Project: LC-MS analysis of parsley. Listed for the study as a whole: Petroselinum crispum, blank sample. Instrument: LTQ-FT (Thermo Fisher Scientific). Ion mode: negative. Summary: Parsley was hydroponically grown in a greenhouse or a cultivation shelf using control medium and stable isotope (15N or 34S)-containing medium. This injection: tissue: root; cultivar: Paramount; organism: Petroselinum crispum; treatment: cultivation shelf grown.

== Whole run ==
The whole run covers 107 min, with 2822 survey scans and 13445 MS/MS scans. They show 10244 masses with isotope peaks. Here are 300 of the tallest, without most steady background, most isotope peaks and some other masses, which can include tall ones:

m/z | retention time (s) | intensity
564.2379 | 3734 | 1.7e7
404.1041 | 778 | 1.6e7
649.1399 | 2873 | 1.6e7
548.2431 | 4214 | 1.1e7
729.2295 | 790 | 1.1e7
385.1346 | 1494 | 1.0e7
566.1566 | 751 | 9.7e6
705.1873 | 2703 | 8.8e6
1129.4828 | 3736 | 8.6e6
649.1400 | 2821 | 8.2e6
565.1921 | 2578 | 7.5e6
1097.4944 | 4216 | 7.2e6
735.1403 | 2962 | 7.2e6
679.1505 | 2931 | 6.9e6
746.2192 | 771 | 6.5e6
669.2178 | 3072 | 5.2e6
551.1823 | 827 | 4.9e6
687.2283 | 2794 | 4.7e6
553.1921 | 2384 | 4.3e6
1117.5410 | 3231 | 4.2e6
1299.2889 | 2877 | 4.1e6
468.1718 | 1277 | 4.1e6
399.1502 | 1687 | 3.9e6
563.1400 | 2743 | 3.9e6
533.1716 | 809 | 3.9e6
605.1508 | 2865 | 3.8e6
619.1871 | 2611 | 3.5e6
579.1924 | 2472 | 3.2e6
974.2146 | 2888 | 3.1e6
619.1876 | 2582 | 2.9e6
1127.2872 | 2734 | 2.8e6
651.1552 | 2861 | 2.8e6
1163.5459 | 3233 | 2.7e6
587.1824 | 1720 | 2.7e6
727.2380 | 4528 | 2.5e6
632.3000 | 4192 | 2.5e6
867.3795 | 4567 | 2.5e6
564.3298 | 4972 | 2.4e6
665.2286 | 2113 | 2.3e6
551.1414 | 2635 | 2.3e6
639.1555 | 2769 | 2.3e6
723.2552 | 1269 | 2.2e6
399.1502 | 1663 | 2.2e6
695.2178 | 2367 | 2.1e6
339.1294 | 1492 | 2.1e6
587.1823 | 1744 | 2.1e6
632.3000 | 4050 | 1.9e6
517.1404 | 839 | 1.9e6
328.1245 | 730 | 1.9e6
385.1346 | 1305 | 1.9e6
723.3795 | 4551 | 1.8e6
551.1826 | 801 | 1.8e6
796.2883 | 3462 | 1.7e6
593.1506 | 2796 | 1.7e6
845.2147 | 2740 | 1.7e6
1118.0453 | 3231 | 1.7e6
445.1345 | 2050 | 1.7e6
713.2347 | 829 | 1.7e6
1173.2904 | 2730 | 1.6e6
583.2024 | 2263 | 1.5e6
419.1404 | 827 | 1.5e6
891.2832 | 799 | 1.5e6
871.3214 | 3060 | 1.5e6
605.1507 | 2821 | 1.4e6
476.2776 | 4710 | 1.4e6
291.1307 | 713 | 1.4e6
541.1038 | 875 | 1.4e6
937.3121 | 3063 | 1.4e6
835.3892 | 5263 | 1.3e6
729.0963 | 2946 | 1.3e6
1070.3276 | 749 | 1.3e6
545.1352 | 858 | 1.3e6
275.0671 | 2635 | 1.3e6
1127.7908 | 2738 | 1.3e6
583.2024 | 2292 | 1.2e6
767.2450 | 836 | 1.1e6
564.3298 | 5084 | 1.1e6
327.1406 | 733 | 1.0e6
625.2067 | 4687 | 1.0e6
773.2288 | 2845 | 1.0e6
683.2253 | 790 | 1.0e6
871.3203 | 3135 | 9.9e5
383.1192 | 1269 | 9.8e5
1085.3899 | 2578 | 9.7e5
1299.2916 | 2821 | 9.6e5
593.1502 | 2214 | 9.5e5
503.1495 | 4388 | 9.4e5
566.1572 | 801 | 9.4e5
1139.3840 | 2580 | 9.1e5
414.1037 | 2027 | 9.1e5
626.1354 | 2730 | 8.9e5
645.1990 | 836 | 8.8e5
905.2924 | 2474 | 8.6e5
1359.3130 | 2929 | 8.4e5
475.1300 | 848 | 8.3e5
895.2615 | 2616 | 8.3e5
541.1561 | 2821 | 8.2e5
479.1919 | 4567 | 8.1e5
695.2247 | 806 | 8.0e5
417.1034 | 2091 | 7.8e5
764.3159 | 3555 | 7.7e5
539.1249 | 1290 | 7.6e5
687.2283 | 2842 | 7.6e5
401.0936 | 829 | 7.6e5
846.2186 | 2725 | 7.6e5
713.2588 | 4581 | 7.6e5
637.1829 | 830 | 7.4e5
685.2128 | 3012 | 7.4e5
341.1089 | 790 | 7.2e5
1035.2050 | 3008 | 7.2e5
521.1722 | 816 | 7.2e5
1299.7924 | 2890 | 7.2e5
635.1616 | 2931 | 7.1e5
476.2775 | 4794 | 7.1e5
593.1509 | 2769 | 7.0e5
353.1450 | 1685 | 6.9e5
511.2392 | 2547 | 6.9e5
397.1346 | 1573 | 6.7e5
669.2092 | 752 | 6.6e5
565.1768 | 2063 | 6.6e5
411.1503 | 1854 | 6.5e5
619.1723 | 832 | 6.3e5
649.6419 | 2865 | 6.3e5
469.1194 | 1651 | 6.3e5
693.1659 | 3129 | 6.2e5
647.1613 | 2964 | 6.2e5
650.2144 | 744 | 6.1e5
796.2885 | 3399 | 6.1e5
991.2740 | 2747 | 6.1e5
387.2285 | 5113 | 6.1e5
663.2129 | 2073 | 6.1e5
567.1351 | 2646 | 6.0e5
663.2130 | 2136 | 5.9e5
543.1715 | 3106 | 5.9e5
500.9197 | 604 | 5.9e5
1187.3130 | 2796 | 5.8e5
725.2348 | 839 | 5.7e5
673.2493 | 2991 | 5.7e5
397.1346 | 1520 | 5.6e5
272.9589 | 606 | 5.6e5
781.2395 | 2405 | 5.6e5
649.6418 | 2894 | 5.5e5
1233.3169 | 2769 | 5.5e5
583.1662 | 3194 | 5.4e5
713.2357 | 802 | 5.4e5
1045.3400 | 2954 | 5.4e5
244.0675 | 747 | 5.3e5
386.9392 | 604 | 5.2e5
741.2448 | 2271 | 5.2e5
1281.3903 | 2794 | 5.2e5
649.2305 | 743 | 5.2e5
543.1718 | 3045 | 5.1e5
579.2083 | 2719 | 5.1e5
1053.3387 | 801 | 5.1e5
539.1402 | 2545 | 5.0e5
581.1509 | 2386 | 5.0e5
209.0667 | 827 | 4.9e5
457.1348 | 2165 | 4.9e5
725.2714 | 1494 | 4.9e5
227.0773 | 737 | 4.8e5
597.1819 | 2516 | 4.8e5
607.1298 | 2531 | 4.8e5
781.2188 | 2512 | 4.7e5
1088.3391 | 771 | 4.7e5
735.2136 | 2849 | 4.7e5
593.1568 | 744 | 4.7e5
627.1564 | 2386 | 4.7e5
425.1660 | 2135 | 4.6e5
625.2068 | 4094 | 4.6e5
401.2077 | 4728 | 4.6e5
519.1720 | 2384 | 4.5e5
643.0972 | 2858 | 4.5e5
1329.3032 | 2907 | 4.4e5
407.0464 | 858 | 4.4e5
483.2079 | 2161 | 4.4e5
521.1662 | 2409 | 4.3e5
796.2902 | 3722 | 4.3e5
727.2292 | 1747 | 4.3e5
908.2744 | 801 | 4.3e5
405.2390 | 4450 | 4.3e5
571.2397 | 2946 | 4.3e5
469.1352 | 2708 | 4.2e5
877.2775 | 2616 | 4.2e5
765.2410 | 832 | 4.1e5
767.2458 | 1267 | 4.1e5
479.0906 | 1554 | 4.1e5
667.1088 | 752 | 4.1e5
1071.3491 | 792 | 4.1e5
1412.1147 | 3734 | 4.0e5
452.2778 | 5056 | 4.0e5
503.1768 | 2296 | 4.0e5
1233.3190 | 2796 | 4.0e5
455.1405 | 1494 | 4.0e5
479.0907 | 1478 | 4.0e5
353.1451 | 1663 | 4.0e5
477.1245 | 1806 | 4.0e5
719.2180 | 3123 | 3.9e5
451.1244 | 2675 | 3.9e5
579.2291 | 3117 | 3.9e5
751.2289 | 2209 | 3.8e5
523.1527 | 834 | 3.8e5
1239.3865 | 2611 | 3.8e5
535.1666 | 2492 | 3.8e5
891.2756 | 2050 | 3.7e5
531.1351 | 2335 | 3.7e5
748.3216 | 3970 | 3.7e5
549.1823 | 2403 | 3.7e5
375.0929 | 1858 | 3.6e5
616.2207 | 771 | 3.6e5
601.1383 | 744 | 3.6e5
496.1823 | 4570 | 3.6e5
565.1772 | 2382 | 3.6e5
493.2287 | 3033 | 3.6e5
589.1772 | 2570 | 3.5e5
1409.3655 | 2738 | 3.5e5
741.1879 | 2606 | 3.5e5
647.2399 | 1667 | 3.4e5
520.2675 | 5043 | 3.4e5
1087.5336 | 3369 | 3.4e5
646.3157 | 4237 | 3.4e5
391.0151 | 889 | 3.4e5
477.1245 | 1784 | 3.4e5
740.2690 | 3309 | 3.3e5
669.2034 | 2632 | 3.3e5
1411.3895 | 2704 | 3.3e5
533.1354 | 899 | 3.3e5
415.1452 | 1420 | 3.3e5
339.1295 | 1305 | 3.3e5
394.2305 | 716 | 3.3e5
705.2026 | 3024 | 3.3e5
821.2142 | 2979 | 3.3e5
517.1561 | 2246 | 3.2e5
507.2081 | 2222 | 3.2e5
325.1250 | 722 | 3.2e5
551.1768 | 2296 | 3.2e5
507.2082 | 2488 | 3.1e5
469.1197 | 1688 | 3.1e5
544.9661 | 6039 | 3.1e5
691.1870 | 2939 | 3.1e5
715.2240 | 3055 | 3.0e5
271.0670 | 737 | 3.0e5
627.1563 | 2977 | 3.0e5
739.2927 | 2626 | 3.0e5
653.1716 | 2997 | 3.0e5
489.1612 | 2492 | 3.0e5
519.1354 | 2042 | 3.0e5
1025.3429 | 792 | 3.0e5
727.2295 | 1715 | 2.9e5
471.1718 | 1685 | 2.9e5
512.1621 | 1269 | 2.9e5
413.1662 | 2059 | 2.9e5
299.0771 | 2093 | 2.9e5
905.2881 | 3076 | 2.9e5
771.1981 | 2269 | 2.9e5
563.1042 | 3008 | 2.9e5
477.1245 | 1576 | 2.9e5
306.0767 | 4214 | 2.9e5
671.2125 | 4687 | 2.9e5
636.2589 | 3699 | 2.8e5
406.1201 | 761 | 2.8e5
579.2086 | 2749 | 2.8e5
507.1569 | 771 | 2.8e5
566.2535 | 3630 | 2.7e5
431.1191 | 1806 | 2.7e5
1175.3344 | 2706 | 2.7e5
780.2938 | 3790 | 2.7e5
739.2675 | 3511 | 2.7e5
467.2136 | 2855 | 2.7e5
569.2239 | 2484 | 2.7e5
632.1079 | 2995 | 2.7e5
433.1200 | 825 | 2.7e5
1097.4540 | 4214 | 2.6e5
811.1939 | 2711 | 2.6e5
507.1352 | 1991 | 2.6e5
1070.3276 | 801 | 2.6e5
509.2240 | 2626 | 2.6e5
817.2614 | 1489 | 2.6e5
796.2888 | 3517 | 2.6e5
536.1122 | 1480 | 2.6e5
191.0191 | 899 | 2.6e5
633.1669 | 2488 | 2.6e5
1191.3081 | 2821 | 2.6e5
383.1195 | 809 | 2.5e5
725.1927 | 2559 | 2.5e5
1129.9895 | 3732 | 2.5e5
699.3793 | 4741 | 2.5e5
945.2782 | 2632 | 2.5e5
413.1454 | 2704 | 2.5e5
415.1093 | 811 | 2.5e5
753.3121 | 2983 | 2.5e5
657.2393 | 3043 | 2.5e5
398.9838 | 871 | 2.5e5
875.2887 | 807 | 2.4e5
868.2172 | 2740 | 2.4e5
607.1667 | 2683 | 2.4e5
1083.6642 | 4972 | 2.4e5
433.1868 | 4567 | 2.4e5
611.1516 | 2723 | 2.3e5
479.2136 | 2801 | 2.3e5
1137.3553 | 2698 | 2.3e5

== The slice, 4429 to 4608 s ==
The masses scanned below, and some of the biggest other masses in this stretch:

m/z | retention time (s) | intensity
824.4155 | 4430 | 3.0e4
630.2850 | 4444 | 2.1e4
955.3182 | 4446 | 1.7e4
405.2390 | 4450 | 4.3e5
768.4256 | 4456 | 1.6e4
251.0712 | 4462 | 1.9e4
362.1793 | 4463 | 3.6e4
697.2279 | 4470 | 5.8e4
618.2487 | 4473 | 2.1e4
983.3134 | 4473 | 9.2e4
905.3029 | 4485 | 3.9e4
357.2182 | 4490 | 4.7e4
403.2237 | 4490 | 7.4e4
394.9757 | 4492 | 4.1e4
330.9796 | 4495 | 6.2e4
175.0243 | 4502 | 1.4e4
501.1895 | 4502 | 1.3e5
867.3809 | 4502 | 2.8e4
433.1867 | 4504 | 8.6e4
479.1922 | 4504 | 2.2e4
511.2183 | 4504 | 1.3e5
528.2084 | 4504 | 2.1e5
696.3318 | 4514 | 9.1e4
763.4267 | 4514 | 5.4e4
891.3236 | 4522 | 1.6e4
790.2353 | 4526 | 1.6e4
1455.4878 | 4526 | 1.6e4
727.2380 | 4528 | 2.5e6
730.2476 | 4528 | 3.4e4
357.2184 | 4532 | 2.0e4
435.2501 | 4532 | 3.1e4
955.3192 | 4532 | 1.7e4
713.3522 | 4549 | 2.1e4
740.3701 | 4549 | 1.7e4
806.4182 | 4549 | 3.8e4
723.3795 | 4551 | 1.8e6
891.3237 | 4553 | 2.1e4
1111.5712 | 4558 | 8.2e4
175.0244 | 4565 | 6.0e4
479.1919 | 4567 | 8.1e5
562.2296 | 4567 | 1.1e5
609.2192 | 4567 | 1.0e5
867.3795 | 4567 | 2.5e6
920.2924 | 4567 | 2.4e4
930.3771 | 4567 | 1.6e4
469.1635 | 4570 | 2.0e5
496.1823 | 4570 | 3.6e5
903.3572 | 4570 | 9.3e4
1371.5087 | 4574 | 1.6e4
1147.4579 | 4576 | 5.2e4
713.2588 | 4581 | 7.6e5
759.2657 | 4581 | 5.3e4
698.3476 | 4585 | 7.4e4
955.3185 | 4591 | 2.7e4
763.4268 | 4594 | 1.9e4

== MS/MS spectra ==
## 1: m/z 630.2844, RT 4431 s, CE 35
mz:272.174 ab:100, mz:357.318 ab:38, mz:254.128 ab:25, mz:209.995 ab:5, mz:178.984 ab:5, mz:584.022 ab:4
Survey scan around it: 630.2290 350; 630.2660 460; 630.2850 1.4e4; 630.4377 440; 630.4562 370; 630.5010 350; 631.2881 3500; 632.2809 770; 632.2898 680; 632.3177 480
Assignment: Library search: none. Formula candidates: C32H44N3O8S- 0.15.

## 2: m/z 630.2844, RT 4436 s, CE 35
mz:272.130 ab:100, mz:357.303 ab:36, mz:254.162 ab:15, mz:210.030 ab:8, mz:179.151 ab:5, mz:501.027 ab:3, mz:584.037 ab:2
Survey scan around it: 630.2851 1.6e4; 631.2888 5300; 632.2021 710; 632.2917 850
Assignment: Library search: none. Formula: undetermined.

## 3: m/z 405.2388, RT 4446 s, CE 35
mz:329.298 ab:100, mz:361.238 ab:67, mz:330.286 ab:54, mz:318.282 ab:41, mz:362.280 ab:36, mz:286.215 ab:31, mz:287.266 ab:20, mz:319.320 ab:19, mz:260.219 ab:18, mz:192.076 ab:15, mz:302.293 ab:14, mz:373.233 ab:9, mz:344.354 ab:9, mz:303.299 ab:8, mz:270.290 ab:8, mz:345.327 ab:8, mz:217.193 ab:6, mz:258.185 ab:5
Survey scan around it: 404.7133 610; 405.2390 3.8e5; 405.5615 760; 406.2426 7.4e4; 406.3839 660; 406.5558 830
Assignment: Best ion formula, uncertain: C22H33N2O5-. Some main peaks are unassigned, so the spectrum may be mixed.

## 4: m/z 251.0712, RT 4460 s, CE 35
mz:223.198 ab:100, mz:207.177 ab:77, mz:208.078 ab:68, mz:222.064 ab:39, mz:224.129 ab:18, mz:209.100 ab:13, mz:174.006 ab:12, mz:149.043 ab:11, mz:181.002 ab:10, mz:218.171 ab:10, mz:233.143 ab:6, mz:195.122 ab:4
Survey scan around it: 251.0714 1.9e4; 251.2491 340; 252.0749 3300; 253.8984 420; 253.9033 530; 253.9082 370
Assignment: Best ion formula, uncertain: C16H11O3-. A better scan would help confirm this.

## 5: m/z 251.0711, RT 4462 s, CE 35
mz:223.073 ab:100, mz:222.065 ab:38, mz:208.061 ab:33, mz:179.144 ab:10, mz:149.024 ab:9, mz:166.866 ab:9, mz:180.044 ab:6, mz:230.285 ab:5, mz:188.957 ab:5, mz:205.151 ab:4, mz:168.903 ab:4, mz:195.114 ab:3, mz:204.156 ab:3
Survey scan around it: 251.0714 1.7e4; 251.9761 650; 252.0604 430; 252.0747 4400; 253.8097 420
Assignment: Ion C16H11O3-, likely [M-H]- of C16H12O3; structure open.

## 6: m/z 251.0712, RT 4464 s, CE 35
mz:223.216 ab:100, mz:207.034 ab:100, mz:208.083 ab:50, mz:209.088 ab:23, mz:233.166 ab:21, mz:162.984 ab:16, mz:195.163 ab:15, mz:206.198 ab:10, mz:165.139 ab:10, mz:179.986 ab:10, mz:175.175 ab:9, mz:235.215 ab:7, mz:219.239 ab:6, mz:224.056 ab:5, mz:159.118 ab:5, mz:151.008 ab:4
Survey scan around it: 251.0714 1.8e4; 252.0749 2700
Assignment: Best ion formula, uncertain: C16H11O3-. A better scan would help confirm this.

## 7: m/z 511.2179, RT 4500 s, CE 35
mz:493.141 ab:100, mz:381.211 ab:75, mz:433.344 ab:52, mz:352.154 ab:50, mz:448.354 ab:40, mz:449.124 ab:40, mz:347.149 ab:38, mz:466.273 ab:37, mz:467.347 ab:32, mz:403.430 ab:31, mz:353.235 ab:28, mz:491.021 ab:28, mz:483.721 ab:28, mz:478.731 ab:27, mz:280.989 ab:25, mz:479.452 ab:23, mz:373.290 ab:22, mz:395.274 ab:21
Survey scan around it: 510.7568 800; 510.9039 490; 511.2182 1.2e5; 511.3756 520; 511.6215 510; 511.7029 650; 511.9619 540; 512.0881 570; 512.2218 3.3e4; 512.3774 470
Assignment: Best ion formula, uncertain: C25H35O11-. Some main peaks are unassigned, so the spectrum may be mixed.

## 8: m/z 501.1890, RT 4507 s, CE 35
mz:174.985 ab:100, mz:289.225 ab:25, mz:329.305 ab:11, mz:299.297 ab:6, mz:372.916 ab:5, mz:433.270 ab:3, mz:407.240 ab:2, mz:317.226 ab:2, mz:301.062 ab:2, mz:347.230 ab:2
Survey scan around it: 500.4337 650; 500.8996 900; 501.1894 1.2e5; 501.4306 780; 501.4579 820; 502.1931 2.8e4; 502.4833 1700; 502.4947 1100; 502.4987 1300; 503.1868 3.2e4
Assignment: Appears at about the same time as scan 7, and together they fit one molecule, C24H34O9, as [M+HCOO]- there and [M+Cl]- here. Going by this scan only: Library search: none. Formula candidates: C26H33N2O4S2- 0.25.

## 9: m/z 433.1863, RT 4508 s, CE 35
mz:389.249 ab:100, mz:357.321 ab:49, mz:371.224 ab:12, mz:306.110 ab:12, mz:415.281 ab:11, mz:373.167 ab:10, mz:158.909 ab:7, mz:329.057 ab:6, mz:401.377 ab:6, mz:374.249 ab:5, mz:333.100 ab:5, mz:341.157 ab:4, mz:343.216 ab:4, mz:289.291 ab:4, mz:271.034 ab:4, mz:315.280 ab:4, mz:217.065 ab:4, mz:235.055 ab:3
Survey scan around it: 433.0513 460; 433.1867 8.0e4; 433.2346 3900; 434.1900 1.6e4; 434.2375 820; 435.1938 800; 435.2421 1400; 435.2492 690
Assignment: Best ion formula, uncertain: C23H29O8-. Some main peaks are unassigned, so the spectrum may be mixed.

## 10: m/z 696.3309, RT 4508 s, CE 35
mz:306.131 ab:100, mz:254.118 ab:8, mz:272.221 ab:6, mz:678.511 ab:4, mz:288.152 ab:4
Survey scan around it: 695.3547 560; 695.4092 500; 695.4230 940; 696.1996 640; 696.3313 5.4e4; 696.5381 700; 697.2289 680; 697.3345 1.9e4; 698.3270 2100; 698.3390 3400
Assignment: Best formula C38H44FN7O5 as [M-H]-; not identified further.
Annotated peaks: m/z 272.221 C11H26N7O- | m/z 306.131 C12H16N7O3-

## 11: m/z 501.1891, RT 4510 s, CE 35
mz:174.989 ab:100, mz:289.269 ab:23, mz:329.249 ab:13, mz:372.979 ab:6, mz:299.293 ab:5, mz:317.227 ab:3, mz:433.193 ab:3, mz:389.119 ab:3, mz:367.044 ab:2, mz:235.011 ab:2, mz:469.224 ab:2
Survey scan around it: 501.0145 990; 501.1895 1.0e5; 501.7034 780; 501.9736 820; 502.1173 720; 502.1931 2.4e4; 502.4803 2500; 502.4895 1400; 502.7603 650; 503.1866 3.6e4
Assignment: Appears at about the same time as scan 7, and together they fit one molecule, C24H34O9, as [M+HCOO]- there and [M+Cl]- here. Without that clue: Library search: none. Formula candidates: C26H33N2O4S2- 0.13.

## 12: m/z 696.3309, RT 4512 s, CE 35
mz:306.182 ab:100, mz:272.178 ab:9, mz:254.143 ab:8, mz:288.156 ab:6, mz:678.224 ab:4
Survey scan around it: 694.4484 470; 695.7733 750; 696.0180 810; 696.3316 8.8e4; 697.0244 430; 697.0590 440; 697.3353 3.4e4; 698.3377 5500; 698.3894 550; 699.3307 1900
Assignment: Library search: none. Formula: undetermined.

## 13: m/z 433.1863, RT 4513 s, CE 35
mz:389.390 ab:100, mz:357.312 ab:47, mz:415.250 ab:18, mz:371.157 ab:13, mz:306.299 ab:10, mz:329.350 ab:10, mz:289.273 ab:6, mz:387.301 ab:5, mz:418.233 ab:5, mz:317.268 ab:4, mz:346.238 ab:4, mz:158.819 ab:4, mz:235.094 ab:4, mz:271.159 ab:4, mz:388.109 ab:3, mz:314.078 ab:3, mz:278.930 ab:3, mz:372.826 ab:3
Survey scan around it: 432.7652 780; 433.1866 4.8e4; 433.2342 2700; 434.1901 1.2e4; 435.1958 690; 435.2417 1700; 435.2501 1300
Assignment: Best ion formula, uncertain: C23H29O8-. Some main peaks are unassigned, so the spectrum may be mixed.

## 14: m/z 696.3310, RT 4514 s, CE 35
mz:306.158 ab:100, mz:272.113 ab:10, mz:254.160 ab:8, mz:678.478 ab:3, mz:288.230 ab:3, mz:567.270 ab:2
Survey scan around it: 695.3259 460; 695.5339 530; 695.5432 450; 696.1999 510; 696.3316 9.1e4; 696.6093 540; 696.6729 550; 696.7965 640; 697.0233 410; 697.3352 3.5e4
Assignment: Level 4: C38H44FN7O5 | [M-H]-.

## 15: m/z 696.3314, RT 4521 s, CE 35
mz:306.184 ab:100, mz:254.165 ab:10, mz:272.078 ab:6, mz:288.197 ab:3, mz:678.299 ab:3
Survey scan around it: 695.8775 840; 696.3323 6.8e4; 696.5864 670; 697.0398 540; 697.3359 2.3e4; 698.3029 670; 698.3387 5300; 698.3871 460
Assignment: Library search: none. Formula candidates: C38H51NO9P- 0.32.

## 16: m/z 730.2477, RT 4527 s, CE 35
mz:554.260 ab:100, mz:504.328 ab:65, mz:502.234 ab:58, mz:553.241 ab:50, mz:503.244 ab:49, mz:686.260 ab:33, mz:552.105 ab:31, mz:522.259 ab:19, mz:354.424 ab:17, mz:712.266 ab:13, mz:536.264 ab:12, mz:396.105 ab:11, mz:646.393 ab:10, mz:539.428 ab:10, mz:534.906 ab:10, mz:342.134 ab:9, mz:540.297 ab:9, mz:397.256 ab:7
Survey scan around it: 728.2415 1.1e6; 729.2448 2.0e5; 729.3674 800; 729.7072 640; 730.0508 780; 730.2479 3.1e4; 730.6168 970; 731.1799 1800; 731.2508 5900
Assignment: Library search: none. Formula: undetermined. Mass differences fit CO2 to 686.260.

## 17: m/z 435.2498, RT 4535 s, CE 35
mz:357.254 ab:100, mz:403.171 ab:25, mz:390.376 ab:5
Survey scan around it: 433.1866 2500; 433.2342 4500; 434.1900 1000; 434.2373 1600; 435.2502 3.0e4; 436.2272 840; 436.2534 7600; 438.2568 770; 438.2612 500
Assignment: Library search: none. Formula candidates: C23H35N2O6- 0.40.

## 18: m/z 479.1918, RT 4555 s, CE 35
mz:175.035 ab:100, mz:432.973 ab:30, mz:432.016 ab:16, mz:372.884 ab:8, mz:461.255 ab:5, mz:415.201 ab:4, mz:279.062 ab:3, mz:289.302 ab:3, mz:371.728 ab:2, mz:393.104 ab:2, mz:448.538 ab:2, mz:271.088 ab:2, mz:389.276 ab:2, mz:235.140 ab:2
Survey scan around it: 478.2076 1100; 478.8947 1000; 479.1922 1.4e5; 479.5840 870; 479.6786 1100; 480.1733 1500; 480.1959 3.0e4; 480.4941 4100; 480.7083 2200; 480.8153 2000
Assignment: Best ion formula, uncertain: C24H31O10-. Some main peaks are unassigned, so the spectrum may be mixed.

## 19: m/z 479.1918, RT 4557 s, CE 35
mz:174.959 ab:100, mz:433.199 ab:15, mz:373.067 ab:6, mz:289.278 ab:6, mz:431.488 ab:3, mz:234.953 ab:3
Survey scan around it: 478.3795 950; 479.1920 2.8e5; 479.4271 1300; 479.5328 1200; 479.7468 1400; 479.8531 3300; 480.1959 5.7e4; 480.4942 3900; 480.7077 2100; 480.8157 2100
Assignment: Best ion formula, uncertain: C24H31O10-. A better scan would help confirm this. Some main peaks are unassigned, so the spectrum may be mixed.

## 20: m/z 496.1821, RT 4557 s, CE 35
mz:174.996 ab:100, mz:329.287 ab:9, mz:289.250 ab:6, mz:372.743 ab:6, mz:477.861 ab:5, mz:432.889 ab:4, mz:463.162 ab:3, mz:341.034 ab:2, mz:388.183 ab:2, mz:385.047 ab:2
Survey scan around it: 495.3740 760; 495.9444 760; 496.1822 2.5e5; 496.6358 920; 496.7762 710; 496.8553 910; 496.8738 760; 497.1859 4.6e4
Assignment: Comes out with scan 18, and the two masses fit one molecule, C23H30O8, as [M+HCOO]- there and [M+NO3]- here. Without that clue: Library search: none. Formula candidates: C19H36N3O6P2S- 0.21.

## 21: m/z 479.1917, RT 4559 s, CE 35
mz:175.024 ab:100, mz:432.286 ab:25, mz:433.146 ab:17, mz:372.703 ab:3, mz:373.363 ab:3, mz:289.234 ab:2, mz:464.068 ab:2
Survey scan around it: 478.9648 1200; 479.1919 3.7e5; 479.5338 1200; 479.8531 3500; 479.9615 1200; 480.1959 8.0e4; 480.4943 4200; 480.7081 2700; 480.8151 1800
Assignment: Best ion formula, uncertain: C24H31O10-. Confidence 0.67.
Annotated peaks: m/z 175.024 C6H7O6-

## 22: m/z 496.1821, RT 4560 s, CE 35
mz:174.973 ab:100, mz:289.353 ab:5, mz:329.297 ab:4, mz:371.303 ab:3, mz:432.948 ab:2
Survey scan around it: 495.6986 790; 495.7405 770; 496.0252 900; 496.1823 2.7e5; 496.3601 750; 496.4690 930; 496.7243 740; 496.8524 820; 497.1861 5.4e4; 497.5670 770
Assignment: Elutes with scan 18, and together they fit one molecule, C23H30O8, as [M+HCOO]- there and [M+NO3]- here. From this scan alone: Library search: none. Formula candidates: C23H30NO11- 0.58.

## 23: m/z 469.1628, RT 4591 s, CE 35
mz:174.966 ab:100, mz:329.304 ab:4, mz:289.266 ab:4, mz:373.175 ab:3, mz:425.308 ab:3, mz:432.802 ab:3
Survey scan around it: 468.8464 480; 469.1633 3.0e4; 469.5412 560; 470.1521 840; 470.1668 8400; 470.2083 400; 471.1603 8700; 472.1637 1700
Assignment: This mass peaks at the same time as that of scan 18, and together they fit one molecule, C23H30O8, as [M+HCOO]- there and [M+Cl]- here. The ion is then C23H30ClO8-.

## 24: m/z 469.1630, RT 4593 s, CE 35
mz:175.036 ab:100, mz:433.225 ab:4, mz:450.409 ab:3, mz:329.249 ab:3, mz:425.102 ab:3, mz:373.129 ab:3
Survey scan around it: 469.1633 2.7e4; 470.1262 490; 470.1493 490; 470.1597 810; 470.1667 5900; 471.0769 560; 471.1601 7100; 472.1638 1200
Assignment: This mass peaks at the same time as that of scan 18, and the two masses fit one molecule, C23H30O8, as [M+HCOO]- there and [M+Cl]- here. That would make the ion C23H30ClO8-.

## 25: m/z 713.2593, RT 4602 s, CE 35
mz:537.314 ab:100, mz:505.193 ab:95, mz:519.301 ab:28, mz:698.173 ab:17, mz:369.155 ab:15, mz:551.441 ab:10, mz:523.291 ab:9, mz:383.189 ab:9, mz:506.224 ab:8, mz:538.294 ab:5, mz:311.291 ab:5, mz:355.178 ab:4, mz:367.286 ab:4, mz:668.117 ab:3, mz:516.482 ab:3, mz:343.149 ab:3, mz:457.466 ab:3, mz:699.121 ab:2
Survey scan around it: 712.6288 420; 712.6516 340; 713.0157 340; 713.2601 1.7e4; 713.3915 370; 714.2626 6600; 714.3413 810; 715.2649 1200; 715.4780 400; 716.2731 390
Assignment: Ion formula C40H41O12-; adduct and structure open. A better scan would help confirm this. Some main peaks are unassigned, so the spectrum may be mixed.

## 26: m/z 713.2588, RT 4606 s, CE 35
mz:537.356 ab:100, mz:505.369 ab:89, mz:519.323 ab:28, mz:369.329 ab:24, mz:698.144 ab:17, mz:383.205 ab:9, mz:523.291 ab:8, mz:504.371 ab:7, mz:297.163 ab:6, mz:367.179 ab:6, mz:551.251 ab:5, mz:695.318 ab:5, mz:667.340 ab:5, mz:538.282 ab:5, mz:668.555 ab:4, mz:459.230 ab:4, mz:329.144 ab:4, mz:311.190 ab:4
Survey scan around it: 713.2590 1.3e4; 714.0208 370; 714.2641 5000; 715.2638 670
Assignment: Ion formula C40H41O12-; adduct and structure open. A better scan would help confirm this. Some main peaks are unassigned, so the spectrum may be mixed.

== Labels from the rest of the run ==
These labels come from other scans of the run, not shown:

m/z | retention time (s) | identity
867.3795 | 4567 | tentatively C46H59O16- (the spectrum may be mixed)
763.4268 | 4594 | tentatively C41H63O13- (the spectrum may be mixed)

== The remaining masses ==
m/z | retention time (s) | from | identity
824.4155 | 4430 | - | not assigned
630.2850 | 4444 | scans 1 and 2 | not assigned
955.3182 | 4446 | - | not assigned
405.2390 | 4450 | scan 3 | tentatively C22H33N2O5- (the spectrum may be mixed)
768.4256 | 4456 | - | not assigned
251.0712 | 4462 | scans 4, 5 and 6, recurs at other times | probably C16H12O3 [M-H]- (perhaps background, or a peak's tail)
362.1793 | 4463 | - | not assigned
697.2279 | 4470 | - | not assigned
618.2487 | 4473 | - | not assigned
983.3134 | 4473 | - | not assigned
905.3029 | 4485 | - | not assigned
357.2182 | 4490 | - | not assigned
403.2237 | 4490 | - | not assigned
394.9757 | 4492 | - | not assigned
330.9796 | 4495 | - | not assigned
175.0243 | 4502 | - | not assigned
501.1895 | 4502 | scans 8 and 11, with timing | probably [M+Cl]- of the molecule that gives 511.2183 (tentatively C24H34O9)
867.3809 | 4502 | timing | probably [2M-H]- of the molecule that gives 433.1867 (tentatively C23H30O8)
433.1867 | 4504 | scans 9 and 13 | tentatively C23H29O8- (the spectrum may be mixed), which with 479.1922 and 867.3809 fits [M-H]- of C23H30O8
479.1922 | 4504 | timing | probably [M+HCOO]- of the molecule that gives 433.1867 (tentatively C23H30O8)
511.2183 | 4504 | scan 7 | tentatively C25H35O11- (the spectrum may be mixed), which with 501.1895 and 528.2084 fits [M+HCOO]- of C24H34O9
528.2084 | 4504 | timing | probably [M+NO3]- of the molecule that gives 511.2183 (tentatively C24H34O9)
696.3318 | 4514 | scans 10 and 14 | probably C38H44FN7O5 [M-H]-
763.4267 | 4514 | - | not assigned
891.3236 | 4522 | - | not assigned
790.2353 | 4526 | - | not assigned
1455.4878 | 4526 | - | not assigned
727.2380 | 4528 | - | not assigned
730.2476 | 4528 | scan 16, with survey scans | probably an isotope peak of 727.2380
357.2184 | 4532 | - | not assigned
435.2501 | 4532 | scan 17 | not assigned
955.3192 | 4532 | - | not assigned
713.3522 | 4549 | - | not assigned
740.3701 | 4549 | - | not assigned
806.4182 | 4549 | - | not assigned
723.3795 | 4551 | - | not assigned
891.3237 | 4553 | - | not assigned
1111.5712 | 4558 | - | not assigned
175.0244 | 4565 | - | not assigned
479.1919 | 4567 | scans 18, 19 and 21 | tentatively C24H31O10- (the spectrum may be mixed), which with 469.1635 and 496.1823 fits [M+HCOO]- of C23H30O8
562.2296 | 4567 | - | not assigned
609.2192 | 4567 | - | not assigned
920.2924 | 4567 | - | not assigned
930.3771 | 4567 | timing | probably [M+NO3]- of the molecule that gives 867.3795 (tentatively C46H60O16)
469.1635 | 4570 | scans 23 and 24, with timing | probably [M+Cl]- of the molecule that gives 479.1919 (tentatively C23H30O8)
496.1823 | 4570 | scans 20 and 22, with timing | probably [M+NO3]- of the molecule that gives 479.1919 (tentatively C23H30O8)
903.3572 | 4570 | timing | probably [M+Cl]- of the molecule that gives 867.3795 (tentatively C46H60O16)
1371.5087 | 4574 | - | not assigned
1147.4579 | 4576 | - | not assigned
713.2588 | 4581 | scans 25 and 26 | probably C40H41O12- (the spectrum may be mixed)
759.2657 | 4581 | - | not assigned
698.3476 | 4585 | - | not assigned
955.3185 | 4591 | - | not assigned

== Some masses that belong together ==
- At 4504 s, 3 masses probably come from one molecule, C24H34O9: 511.2183 [M+HCOO]-, 501.1895 [M+Cl]- and 528.2084 [M+NO3]-.
- At 4504 s, 3 masses probably come from one molecule, C23H30O8: 433.1867 [M-H]-, 479.1922 [M+HCOO]- and 867.3809 [2M-H]-.
- At 4567 s, 3 masses probably come from one molecule, C23H30O8: 479.1919 [M+HCOO]-, 469.1635 [M+Cl]- and 496.1823 [M+NO3]-.
- At 4567 s, 3 masses probably come from one molecule, C46H60O16: 867.3795 [M-H]-, 903.3572 [M+Cl]- and 930.3771 [M+NO3]-.